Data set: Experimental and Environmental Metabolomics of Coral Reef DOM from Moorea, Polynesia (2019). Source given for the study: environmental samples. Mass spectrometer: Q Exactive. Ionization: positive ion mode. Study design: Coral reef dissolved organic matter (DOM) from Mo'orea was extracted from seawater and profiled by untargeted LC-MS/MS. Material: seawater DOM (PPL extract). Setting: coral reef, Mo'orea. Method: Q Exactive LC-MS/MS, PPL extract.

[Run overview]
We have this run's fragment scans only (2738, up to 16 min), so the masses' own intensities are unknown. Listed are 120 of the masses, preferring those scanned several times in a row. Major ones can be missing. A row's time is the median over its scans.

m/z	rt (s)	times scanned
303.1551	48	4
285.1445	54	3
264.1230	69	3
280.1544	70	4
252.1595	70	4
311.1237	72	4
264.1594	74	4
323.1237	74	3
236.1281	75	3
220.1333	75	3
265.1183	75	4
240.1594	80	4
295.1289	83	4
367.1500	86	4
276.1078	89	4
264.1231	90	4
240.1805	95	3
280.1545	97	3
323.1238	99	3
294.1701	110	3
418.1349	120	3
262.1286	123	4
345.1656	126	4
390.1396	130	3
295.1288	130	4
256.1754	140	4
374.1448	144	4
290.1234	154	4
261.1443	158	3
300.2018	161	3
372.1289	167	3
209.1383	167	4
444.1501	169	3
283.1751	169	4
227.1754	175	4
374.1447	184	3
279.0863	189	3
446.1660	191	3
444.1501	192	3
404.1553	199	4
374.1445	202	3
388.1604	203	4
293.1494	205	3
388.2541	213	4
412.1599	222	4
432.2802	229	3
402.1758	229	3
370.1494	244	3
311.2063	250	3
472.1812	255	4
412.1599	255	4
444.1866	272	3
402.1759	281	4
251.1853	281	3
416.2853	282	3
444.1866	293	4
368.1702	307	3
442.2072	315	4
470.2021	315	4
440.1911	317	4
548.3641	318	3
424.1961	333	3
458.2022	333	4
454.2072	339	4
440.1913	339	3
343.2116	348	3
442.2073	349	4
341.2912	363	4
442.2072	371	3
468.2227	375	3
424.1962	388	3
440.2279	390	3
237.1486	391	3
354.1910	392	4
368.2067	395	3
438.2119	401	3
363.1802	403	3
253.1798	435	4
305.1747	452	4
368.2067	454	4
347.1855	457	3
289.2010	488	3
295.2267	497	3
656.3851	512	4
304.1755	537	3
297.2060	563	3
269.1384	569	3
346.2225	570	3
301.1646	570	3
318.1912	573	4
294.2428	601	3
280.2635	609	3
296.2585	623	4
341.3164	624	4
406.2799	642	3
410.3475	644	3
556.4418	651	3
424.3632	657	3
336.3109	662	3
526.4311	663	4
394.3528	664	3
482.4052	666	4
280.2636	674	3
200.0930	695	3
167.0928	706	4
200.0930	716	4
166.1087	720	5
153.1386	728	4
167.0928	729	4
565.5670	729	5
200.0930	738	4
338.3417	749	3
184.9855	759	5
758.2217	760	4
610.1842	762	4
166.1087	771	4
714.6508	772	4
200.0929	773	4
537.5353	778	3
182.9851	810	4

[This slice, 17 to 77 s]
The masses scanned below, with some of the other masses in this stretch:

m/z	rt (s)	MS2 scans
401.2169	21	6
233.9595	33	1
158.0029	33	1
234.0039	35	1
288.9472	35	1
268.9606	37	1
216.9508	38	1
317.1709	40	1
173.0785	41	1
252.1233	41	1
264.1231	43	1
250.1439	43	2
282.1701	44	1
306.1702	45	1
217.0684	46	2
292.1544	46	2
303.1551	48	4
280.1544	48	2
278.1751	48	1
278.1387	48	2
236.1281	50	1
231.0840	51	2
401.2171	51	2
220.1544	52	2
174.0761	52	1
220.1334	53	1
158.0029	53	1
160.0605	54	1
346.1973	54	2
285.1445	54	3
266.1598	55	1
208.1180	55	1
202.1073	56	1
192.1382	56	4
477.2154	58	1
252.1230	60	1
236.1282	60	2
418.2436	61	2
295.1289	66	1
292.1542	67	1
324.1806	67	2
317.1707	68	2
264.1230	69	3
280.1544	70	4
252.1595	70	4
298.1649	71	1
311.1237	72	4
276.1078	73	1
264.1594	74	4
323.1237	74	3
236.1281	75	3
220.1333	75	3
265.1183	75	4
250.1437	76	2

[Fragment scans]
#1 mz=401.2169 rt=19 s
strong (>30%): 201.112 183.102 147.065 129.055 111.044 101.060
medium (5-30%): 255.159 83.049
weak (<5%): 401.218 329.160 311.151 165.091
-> Composition C20H33O8+; not identified further. Likely class: Carboxylic acids and derivatives.
Fragment ions:
83.049 = C5H7O+
101.060 = C5H9O2+
111.044 = C6H7O2+
129.055 = C6H9O3+
147.065 = C6H11O4+
183.102 = C10H15O3+
201.112 = C10H17O4+
255.159 = C14H23O4+ (C6H10O4 lost)
329.160 = C16H25O7+ (C4H8O lost)
401.218 = C20H33O8+ (precursor)

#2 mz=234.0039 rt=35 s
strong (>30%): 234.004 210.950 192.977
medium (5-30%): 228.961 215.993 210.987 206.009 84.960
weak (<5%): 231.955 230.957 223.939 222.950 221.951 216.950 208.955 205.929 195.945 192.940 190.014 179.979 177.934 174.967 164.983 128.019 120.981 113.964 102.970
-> Likely inorganic or metal-containing ion.

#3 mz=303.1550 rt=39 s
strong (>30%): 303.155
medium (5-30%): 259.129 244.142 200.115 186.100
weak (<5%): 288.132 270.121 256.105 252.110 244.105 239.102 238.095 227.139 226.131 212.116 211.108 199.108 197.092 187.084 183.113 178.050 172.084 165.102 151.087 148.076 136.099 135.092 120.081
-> Ion C13H23N2O6+, likely [M+H]+ of C13H22N2O6; structure open. Likely class: Carboxylic acids and derivatives.
Fragment ions:
135.092 = C8H11N2+ (C5H12O6 lost)
151.087 = C8H11N2O+ (C5H12O5 lost)
165.102 = C9H13N2O+ (C4H10O5 lost)
183.113 = C9H15N2O2+ (C4H8O4 lost)
197.092 = C9H13N2O3+ (C4H10O3 lost)
199.108 = C9H15N2O3+ (C4H8O3 lost)
211.108 = C10H15N2O3+ (C3H8O3 lost)
227.139 = C11H19N2O3+ (C2H4O3 lost)
256.105 = C11H16N2O5+•
259.129 = C11H19N2O5+ (C2H4O lost)
288.132 = C12H20N2O6+•
303.155 = C13H23N2O6+ (precursor)
Ranked candidates for C13H22N2O6 [M+H]+:
CN=C1CC(O)(CO)CC(NC(C(=O)O)C(C)O)=C1OC, p=0.39
COC1=C(NCC(C)O)CC(O)(CO)CC1=NCC(=O)O, p=0.14
Palythinol, COC1=C(NC(C)CO)CC(O)(CO)CC1=NCC(=O)O, p=0.10
something else, p=0.37

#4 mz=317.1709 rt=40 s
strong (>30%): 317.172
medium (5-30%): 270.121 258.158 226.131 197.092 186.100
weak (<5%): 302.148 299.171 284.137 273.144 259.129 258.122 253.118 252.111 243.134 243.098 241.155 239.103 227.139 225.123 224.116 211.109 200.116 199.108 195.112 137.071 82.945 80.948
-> Ion C14H25N2O6+, likely [M+H]+ of C14H24N2O6; structure open. Likely class: Carboxylic acids and derivatives.
Fragment ions:
137.071 = C7H9N2O+ (C7H16O5 lost)
195.112 = C10H15N2O2+ (C4H10O4 lost)
197.092 = C9H13N2O3+ (C5H12O3 lost)
199.108 = C9H15N2O3+ (C5H10O3 lost)
211.109 = C10H15N2O3+ (C4H10O3 lost)
225.123 = C11H17N2O3+ (C3H8O3 lost)
226.131 = C11H18N2O3+•
227.139 = C11H19N2O3+ (C3H6O3 lost)
239.103 = C11H15N2O4+
241.155 = C12H21N2O3+ (C2H4O3 lost)
243.098 = C10H15N2O5+ (C4H10O lost)
243.134 = C11H19N2O4+ (C3H6O2 lost)
252.111 = C12H16N2O4+•
253.118 = C12H17N2O4+
259.129 = C11H19N2O5+ (C3H6O lost)
270.121 = C12H18N2O5+•
273.144 = C12H21N2O5+ (C2H4O lost)
302.148 = C13H22N2O6+•
317.172 = C14H25N2O6+ (precursor)

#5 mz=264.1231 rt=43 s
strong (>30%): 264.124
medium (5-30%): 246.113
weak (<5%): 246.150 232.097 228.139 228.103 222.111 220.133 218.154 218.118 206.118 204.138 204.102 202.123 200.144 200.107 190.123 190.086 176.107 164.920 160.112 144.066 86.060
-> Composition C14H18NO4+; not identified further.
Fragment ions:
86.060 = C4H8NO+ (C10H10O3 lost)
144.066 = C6H10NO3+ (C8H8O lost)
160.112 = C11H14N+ (C3H4O4 lost)
176.107 = C11H14NO+ (C3H4O3 lost)
190.086 = C11H12NO2+ (C3H6O2 lost)
190.123 = C12H16NO+ (C2H2O3 lost)
200.107 = C13H14NO+ (CH2O2 + H2O lost)
202.123 = C13H16NO+ (CH2O3 lost)
204.102 = C12H14NO2+ (C2H4O2 lost)
206.118 = C12H16NO2+ (C2H2O2 lost)
218.118 = C13H16NO2+ (CH2O2 lost)
220.133 = C13H18NO2+ (CO2 lost)
228.103 = C14H14NO2+ (2 H2O lost)
232.097 = C13H14NO3+ (CH4O lost)
246.113 = C14H16NO3+ (H2O lost)
264.124 = C14H18NO4+ (precursor)

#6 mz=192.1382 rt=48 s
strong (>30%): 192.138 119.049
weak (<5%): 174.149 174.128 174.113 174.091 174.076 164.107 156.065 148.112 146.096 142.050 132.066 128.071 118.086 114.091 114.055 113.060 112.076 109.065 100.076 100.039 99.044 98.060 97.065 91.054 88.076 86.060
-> Composition C12H18NO+; not identified further. Likely class: Benzene and substituted derivatives.
Fragment ions:
100.076 = C5H10NO+ (C7H8 lost)
119.049 = C8H7O+ (C4H11N lost)
192.138 = C12H18NO+ (precursor)

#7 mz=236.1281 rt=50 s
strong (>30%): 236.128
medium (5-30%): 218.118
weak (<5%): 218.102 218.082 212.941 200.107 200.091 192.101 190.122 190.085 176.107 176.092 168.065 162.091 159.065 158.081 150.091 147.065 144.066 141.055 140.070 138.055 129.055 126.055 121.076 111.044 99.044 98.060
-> Composition C13H18NO3+; not identified further.
Fragment ions:
98.060 = C5H8NO+ (C8H10O2 lost)
99.044 = C5H7O2+ (C8H11NO lost)
111.044 = C6H7O2+ (C7H11NO lost)
126.055 = C6H8NO2+ (C7H10O lost)
129.055 = C6H9O3+ (C7H9N lost)
138.055 = C7H8NO2+ (C6H10O lost)
140.070 = C7H10NO2+ (C6H8O lost)
141.055 = C7H9O3+ (C6H9N lost)
144.066 = C6H10NO3+ (C7H8 lost)
150.091 = C9H12NO+ (C4H6O2 lost)
158.081 = C7H12NO3+ (C6H6 lost)
162.091 = C10H12NO+ (C3H6O2 lost)
168.065 = C8H10NO3+ (C5H8 lost)
176.107 = C11H14NO+ (C2H4O2 lost)
190.085 = C11H12NO2+ (C2H6O lost)
190.122 = C12H16NO+ (CH2O2 lost)
192.101 = C11H14NO2+ (C2H4O lost)
200.107 = C13H14NO+ (2 H2O lost)
218.118 = C13H16NO2+ (H2O lost)
236.128 = C13H18NO3+ (precursor)

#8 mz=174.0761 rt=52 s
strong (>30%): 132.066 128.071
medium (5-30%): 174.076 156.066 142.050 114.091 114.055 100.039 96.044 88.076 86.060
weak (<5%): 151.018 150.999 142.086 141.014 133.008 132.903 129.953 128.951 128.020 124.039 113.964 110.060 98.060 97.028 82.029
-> Ion C7H12NO4+, likely [M+H]+ of C7H11NO4; structure open. Likely class: Carboxylic acids and derivatives.
Fragment ions:
86.060 = C4H8NO+ (C3H4O3 lost)
88.076 = C4H10NO+ (C3H2O3 lost)
96.044 = C5H6NO+ (C2H6O3 lost)
98.060 = C5H8NO+ (C2H4O3 lost)
100.039 = C4H6NO2+ (C3H6O2 lost)
114.055 = C5H8NO2+ (C2H4O2 lost)
128.071 = C6H10NO2+ (CH2O2 lost)
132.066 = C5H10NO3+ (C2H2O lost)
142.050 = C6H8NO3+ (CH4O lost)
156.066 = C7H10NO3+ (H2O lost)
174.076 = C7H12NO4+ (precursor)

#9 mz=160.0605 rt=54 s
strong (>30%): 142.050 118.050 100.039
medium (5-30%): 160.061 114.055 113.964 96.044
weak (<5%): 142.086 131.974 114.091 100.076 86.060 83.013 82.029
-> Ion C6H10NO4+, likely [M+H]+ of C6H9NO4; structure open.
Fragment ions:
96.044 = C5H6NO+ (CH2O2 + H2O lost)
100.039 = C4H6NO2+ (C2H4O2 lost)
114.055 = C5H8NO2+ (CH2O2 lost)
118.050 = C4H8NO3+ (C2H2O lost)
142.050 = C6H8NO3+ (H2O lost)
160.061 = C6H10NO4+ (precursor)

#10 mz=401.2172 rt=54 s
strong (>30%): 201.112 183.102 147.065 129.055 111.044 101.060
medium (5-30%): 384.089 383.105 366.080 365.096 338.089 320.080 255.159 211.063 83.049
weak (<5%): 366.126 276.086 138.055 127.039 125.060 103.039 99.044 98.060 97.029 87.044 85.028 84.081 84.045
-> Composition C20H33O8+; not identified further. Likely class: Carboxylic acids and derivatives.
Fragment ions:
83.049 = C5H7O+
97.029 = C5H5O2+
101.060 = C5H9O2+
111.044 = C6H7O2+
129.055 = C6H9O3+
147.065 = C6H11O4+
183.102 = C10H15O3+
201.112 = C10H17O4+
255.159 = C14H23O4+ (C6H10O4 lost)

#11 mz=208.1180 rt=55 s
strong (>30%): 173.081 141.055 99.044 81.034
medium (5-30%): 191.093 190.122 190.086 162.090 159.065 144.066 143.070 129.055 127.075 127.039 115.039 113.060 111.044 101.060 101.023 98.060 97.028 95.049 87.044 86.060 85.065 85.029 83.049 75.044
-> Composition C8H18NO5+; not identified further.
Fragment ions:
75.044 = C3H7O2+ (C5H11NO3 lost)
81.034 = C5H5O+
83.049 = C5H7O+
85.029 = C4H5O2+
85.065 = C5H9O+ (C3H9NO4 lost)
87.044 = C4H7O2+ (C4H11NO3 lost)
95.049 = C6H7O+
97.028 = C5H5O2+
99.044 = C5H7O2+
101.023 = C4H5O3+
101.060 = C5H9O2+ (C3H9NO3 lost)
111.044 = C6H7O2+
113.060 = C6H9O2+
115.039 = C5H7O3+
127.039 = C6H7O3+
127.075 = C7H11O2+
129.055 = C6H9O3+
141.055 = C7H9O3+
143.070 = C7H11O3+
159.065 = C7H11O4+
173.081 = C8H13O4+ (H2O + NH3 lost)

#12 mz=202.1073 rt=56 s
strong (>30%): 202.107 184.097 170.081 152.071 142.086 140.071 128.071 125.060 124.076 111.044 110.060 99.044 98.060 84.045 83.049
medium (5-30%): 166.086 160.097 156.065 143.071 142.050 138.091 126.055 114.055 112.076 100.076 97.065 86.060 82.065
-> Composition C9H16NO4+; not identified further.
Fragment ions:
82.065 = C5H8N+ (C4H8O4 lost)
83.049 = C5H7O+ (C4H9NO3 lost)
84.045 = C4H6NO+ (C5H10O3 lost)
86.060 = C4H8NO+ (C5H8O3 lost)
97.065 = C6H9O+ (C3H7NO3 lost)
98.060 = C5H8NO+ (C4H8O3 lost)
99.044 = C5H7O2+ (C4H9NO2 lost)
100.076 = C5H10NO+ (C4H6O3 lost)
110.060 = C6H8NO+ (C3H8O3 lost)
111.044 = C6H7O2+ (C3H9NO2 lost)
112.076 = C6H10NO+ (C3H6O3 lost)
114.055 = C5H8NO2+ (C4H8O2 lost)
124.076 = C7H10NO+ (C2H6O3 lost)
125.060 = C7H9O2+ (C2H7NO2 lost)
126.055 = C6H8NO2+ (C3H8O2 lost)
128.071 = C6H10NO2+ (C3H6O2 lost)
138.091 = C8H12NO+ (CH2O2 + H2O lost)
140.071 = C7H10NO2+ (C2H6O2 lost)
142.050 = C6H8NO3+ (C3H8O lost)
142.086 = C7H12NO2+ (C2H4O2 lost)
143.071 = C7H11O3+ (C2H5NO lost)
152.071 = C8H10NO2+
156.065 = C7H10NO3+ (C2H6O lost)
160.097 = C7H14NO3+ (C2H2O lost)
166.086 = C9H12NO2+ (2 H2O lost)
170.081 = C8H12NO3+ (CH4O lost)
184.097 = C9H14NO3+ (H2O lost)
202.107 = C9H16NO4+ (precursor)

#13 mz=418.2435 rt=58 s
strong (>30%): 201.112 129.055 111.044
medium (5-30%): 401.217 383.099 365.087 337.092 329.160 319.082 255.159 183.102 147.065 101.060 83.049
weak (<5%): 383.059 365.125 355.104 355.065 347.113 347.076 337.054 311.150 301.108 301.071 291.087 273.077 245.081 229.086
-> Composition C20H36NO8+; not identified further.
Fragment ions:
83.049 = C5H7O+
101.060 = C5H9O2+
111.044 = C6H7O2+
129.055 = C6H9O3+
147.065 = C6H11O4+
183.102 = C10H15O3+
201.112 = C10H17O4+
255.159 = C14H23O4+ (C6H13NO4 lost)
329.160 = C16H25O7+ (C4H11NO lost)
401.217 = C20H33O8+ (NH3 lost)

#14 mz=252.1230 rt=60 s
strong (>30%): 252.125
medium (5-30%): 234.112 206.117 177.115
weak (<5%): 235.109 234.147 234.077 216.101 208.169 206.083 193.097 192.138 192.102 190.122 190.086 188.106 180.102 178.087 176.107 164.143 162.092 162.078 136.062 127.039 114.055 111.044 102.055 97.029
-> Composition C13H18NO4+; not identified further.
Fragment ions:
97.029 = C5H5O2+ (C8H13NO2 lost)
102.055 = C4H8NO2+ (C9H10O2 lost)
111.044 = C6H7O2+ (C7H11NO2 lost)
114.055 = C5H8NO2+ (C8H10O2 lost)
127.039 = C6H7O3+ (C7H11NO lost)
162.092 = C10H12NO+ (C3H6O3 lost)
164.143 = C11H18N+ (C2O4 lost)
176.107 = C11H14NO+ (C2H4O3 lost)
177.115 = C11H15NO+•
178.087 = C10H12NO2+ (C3H6O2 lost)
180.102 = C10H14NO2+ (C3H4O2 lost)
190.086 = C11H12NO2+ (C2H6O2 lost)
190.122 = C12H16NO+ (CH2O3 lost)
192.102 = C11H14NO2+ (C2H4O2 lost)
206.117 = C12H16NO2+ (CH2O2 lost)
216.101 = C13H14NO2+ (2 H2O lost)
234.112 = C13H16NO3+ (H2O lost)
252.125 = C13H18NO4+ (precursor)

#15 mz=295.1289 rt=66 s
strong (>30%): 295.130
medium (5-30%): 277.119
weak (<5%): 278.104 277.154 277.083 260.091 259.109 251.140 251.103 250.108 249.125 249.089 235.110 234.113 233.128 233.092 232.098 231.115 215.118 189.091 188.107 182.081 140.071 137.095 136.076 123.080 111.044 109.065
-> Composition C14H19N2O5+; not identified further.
Fragment ions:
109.065 = C7H9O+ (C7H10N2O4 lost)
111.044 = C6H7O2+ (C8H12N2O3 lost)
123.080 = C8H11O+ (C6H8N2O4 lost)
136.076 = C8H10NO+ (C6H9NO4 lost)
140.071 = C7H10NO2+ (C7H9NO3 lost)
182.081 = C9H12NO3+ (C5H7NO2 lost)
188.107 = C12H14NO+ (C2H5NO4 lost)
189.091 = C12H13O2+ (C2H6N2O3 lost)
215.118 = C13H15N2O+ (CH4O4 lost)
232.098 = C13H14NO3+ (CH5NO2 lost)
233.092 = C12H13N2O3+ (C2H6O2 lost)
233.128 = C13H17N2O2+ (CH2O3 lost)
234.113 = C13H16NO3+ (CH3NO2 lost)
250.108 = C13H16NO4+ (CH3NO lost)
251.103 = C12H15N2O4+ (C2H4O lost)
260.091 = C14H14NO4+ (H2O + NH3 lost)
277.119 = C14H17N2O4+ (H2O lost)
295.130 = C14H19N2O5+ (precursor)

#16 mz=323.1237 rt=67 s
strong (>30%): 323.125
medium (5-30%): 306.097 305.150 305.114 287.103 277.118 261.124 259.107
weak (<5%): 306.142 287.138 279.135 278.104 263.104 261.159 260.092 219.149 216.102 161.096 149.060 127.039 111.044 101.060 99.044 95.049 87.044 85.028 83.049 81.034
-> Composition C15H19N2O6+; not identified further.
Fragment ions:
81.034 = C5H5O+
83.049 = C5H7O+
85.028 = C4H5O2+
87.044 = C4H7O2+
95.049 = C6H7O+
99.044 = C5H7O2+
101.060 = C5H9O2+
111.044 = C6H7O2+
127.039 = C6H7O3+ (C9H12N2O3 lost)
149.060 = C9H9O2+ (C6H10N2O4 lost)
161.096 = C11H13O+ (C4H6N2O5 lost)
216.102 = C13H14NO2+ (C2H5NO4 lost)
259.107 = C14H15N2O3+ (CH2O2 + H2O lost)
260.092 = C14H14NO4+ (CH5NO2 lost)
261.124 = C14H17N2O3+ (CH2O3 lost)
263.104 = C13H15N2O4+ (C2H4O2 lost)
277.118 = C14H17N2O4+ (CH2O2 lost)
287.103 = C15H15N2O4+ (2 H2O lost)
305.114 = C15H17N2O5+ (H2O lost)
306.097 = C15H16NO6+ (NH3 lost)
323.125 = C15H19N2O6+ (precursor)

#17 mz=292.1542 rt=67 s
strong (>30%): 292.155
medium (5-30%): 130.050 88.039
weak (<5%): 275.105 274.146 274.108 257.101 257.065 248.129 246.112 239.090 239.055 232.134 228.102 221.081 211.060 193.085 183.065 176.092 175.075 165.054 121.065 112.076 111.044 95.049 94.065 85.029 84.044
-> Composition C16H22NO4+; not identified further.
Fragment ions:
84.044 = C4H6NO+
85.029 = C4H5O2+
88.039 = C3H6NO2+
94.065 = C6H8N+ (C10H14O4 lost)
95.049 = C6H7O+ (C10H15NO3 lost)
111.044 = C6H7O2+ (C10H15NO2 lost)
112.076 = C6H10NO+ (C10H12O3 lost)
121.065 = C8H9O+ (C8H13NO3 lost)
130.050 = C5H8NO3+ (C11H14O lost)
165.054 = C9H9O3+ (C7H13NO lost)
175.075 = C11H11O2+ (C5H11NO2 lost)
176.092 = C7H14NO4+ (C9H8 lost)
183.065 = C9H11O4+ (C7H11N lost)
193.085 = C11H13O3+ (C5H9NO lost)
221.081 = C12H13O4+ (C4H9N lost)
228.102 = C14H14NO2+
246.112 = C14H16NO3+ (C2H6O lost)
292.155 = C16H22NO4+ (precursor)

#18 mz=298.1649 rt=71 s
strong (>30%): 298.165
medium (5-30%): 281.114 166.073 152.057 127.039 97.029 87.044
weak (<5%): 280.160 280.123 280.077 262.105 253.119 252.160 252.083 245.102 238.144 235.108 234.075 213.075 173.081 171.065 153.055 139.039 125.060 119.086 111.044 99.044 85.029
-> Composition C15H24NO5+; not identified further. This ion alone may not settle the call.
Fragment ions:
85.029 = C4H5O2+
87.044 = C4H7O2+
97.029 = C5H5O2+
99.044 = C5H7O2+ (C10H17NO3 lost)
111.044 = C6H7O2+ (C9H17NO3 lost)
119.086 = C9H11+ (C6H13NO5 lost)
125.060 = C7H9O2+ (C8H15NO3 lost)
127.039 = C6H7O3+ (C9H17NO2 lost)
139.039 = C7H7O3+ (C8H17NO2 lost)
153.055 = C8H9O3+ (C7H15NO2 lost)
171.065 = C8H11O4+ (C7H13NO lost)
173.081 = C8H13O4+ (C7H11NO lost)
213.075 = C10H13O5+ (C5H11N lost)
238.144 = C13H20NO3+ (C2H4O2 lost)
252.160 = C14H22NO3+ (CH2O2 lost)
298.165 = C15H24NO5+ (precursor)

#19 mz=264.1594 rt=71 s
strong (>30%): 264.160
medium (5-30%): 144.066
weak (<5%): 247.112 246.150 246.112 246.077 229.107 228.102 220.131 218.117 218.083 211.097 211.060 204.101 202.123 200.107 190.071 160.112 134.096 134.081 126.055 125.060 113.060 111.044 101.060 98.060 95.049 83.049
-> Composition C15H22NO3+; not identified further.
Fragment ions:
101.060 = C5H9O2+ (C10H13NO lost)
144.066 = C6H10NO3+ (C9H12 lost)
218.117 = C13H16NO2+ (C2H6O lost)
264.160 = C15H22NO3+ (precursor)

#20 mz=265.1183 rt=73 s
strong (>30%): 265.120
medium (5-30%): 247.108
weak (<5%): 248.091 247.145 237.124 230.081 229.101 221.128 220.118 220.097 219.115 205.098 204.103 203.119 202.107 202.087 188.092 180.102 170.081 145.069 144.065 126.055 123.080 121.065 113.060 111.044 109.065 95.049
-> Composition C13H17N2O4+; not identified further.
Fragment ions:
95.049 = C6H7O+ (C7H10N2O3 lost)
109.065 = C7H9O+ (C6H8N2O3 lost)
111.044 = C6H7O2+ (C7H10N2O2 lost)
113.060 = C6H9O2+ (C7H8N2O2 lost)
121.065 = C8H9O+ (C5H8N2O3 lost)
123.080 = C8H11O+ (C5H6N2O3 lost)
126.055 = C6H8NO2+ (C7H9NO2 lost)
144.065 = C6H10NO3+ (C7H7NO lost)
170.081 = C8H12NO3+ (C5H5NO lost)
180.102 = C10H14NO2+ (C3H3NO2 lost)
188.092 = C8H14NO4+ (C5H3N lost)
202.087 = C12H12NO2+ (CH5NO2 lost)
203.119 = C12H15N2O+ (CH2O3 lost)
205.098 = C11H13N2O2+ (C2H4O2 lost)
220.097 = C12H14NO3+ (CH3NO lost)
221.128 = C12H17N2O2+ (CO2 lost)
230.081 = C13H12NO3+ (H2O + NH3 lost)
237.124 = C12H17N2O3+ (CO lost)
247.108 = C13H15N2O3+ (H2O lost)
265.120 = C13H17N2O4+ (precursor)

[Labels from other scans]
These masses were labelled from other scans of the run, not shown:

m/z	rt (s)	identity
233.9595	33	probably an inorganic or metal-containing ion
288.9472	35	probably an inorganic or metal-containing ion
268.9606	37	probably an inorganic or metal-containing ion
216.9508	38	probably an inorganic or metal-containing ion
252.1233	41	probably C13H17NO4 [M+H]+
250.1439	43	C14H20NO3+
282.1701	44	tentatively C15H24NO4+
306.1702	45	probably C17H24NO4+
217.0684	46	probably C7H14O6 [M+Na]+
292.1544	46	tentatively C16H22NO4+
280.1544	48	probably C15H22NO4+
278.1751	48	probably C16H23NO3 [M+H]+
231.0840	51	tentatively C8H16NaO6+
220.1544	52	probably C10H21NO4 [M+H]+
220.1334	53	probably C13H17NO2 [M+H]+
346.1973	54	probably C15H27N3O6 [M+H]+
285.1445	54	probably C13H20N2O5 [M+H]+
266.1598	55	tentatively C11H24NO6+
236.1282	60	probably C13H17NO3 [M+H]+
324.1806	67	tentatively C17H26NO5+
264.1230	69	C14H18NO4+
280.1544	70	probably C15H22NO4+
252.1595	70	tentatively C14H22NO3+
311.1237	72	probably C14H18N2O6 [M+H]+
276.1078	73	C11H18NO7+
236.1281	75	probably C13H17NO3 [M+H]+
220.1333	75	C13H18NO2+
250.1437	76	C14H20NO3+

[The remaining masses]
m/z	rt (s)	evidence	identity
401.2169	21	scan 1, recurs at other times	C20H33O8+ (perhaps background, or a peak's tail)
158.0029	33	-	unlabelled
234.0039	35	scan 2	probably an inorganic or metal-containing ion
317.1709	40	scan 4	probably C14H24N2O6 [M+H]+
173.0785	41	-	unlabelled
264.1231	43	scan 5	C14H18NO4+
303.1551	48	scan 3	probably C13H22N2O6 [M+H]+
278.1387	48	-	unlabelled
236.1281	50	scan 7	C13H18NO3+
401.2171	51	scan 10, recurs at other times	C20H33O8+ (perhaps background, or a peak's tail)
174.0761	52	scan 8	probably C7H11NO4 [M+H]+
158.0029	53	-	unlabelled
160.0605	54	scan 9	probably C6H9NO4 [M+H]+
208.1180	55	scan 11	C8H18NO5+
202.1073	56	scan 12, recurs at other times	C9H16NO4+ (perhaps background, or a peak's tail)
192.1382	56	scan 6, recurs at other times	C12H18NO+ (perhaps background, or a peak's tail)
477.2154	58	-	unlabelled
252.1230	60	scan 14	C13H18NO4+
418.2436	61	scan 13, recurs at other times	C20H36NO8+ (perhaps background, or a peak's tail)
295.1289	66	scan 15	C14H19N2O5+
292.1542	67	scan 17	C16H22NO4+
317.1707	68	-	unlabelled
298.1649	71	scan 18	probably C15H24NO5+
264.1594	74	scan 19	C15H22NO3+
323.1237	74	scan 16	C15H19N2O6+
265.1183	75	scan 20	C13H17N2O4+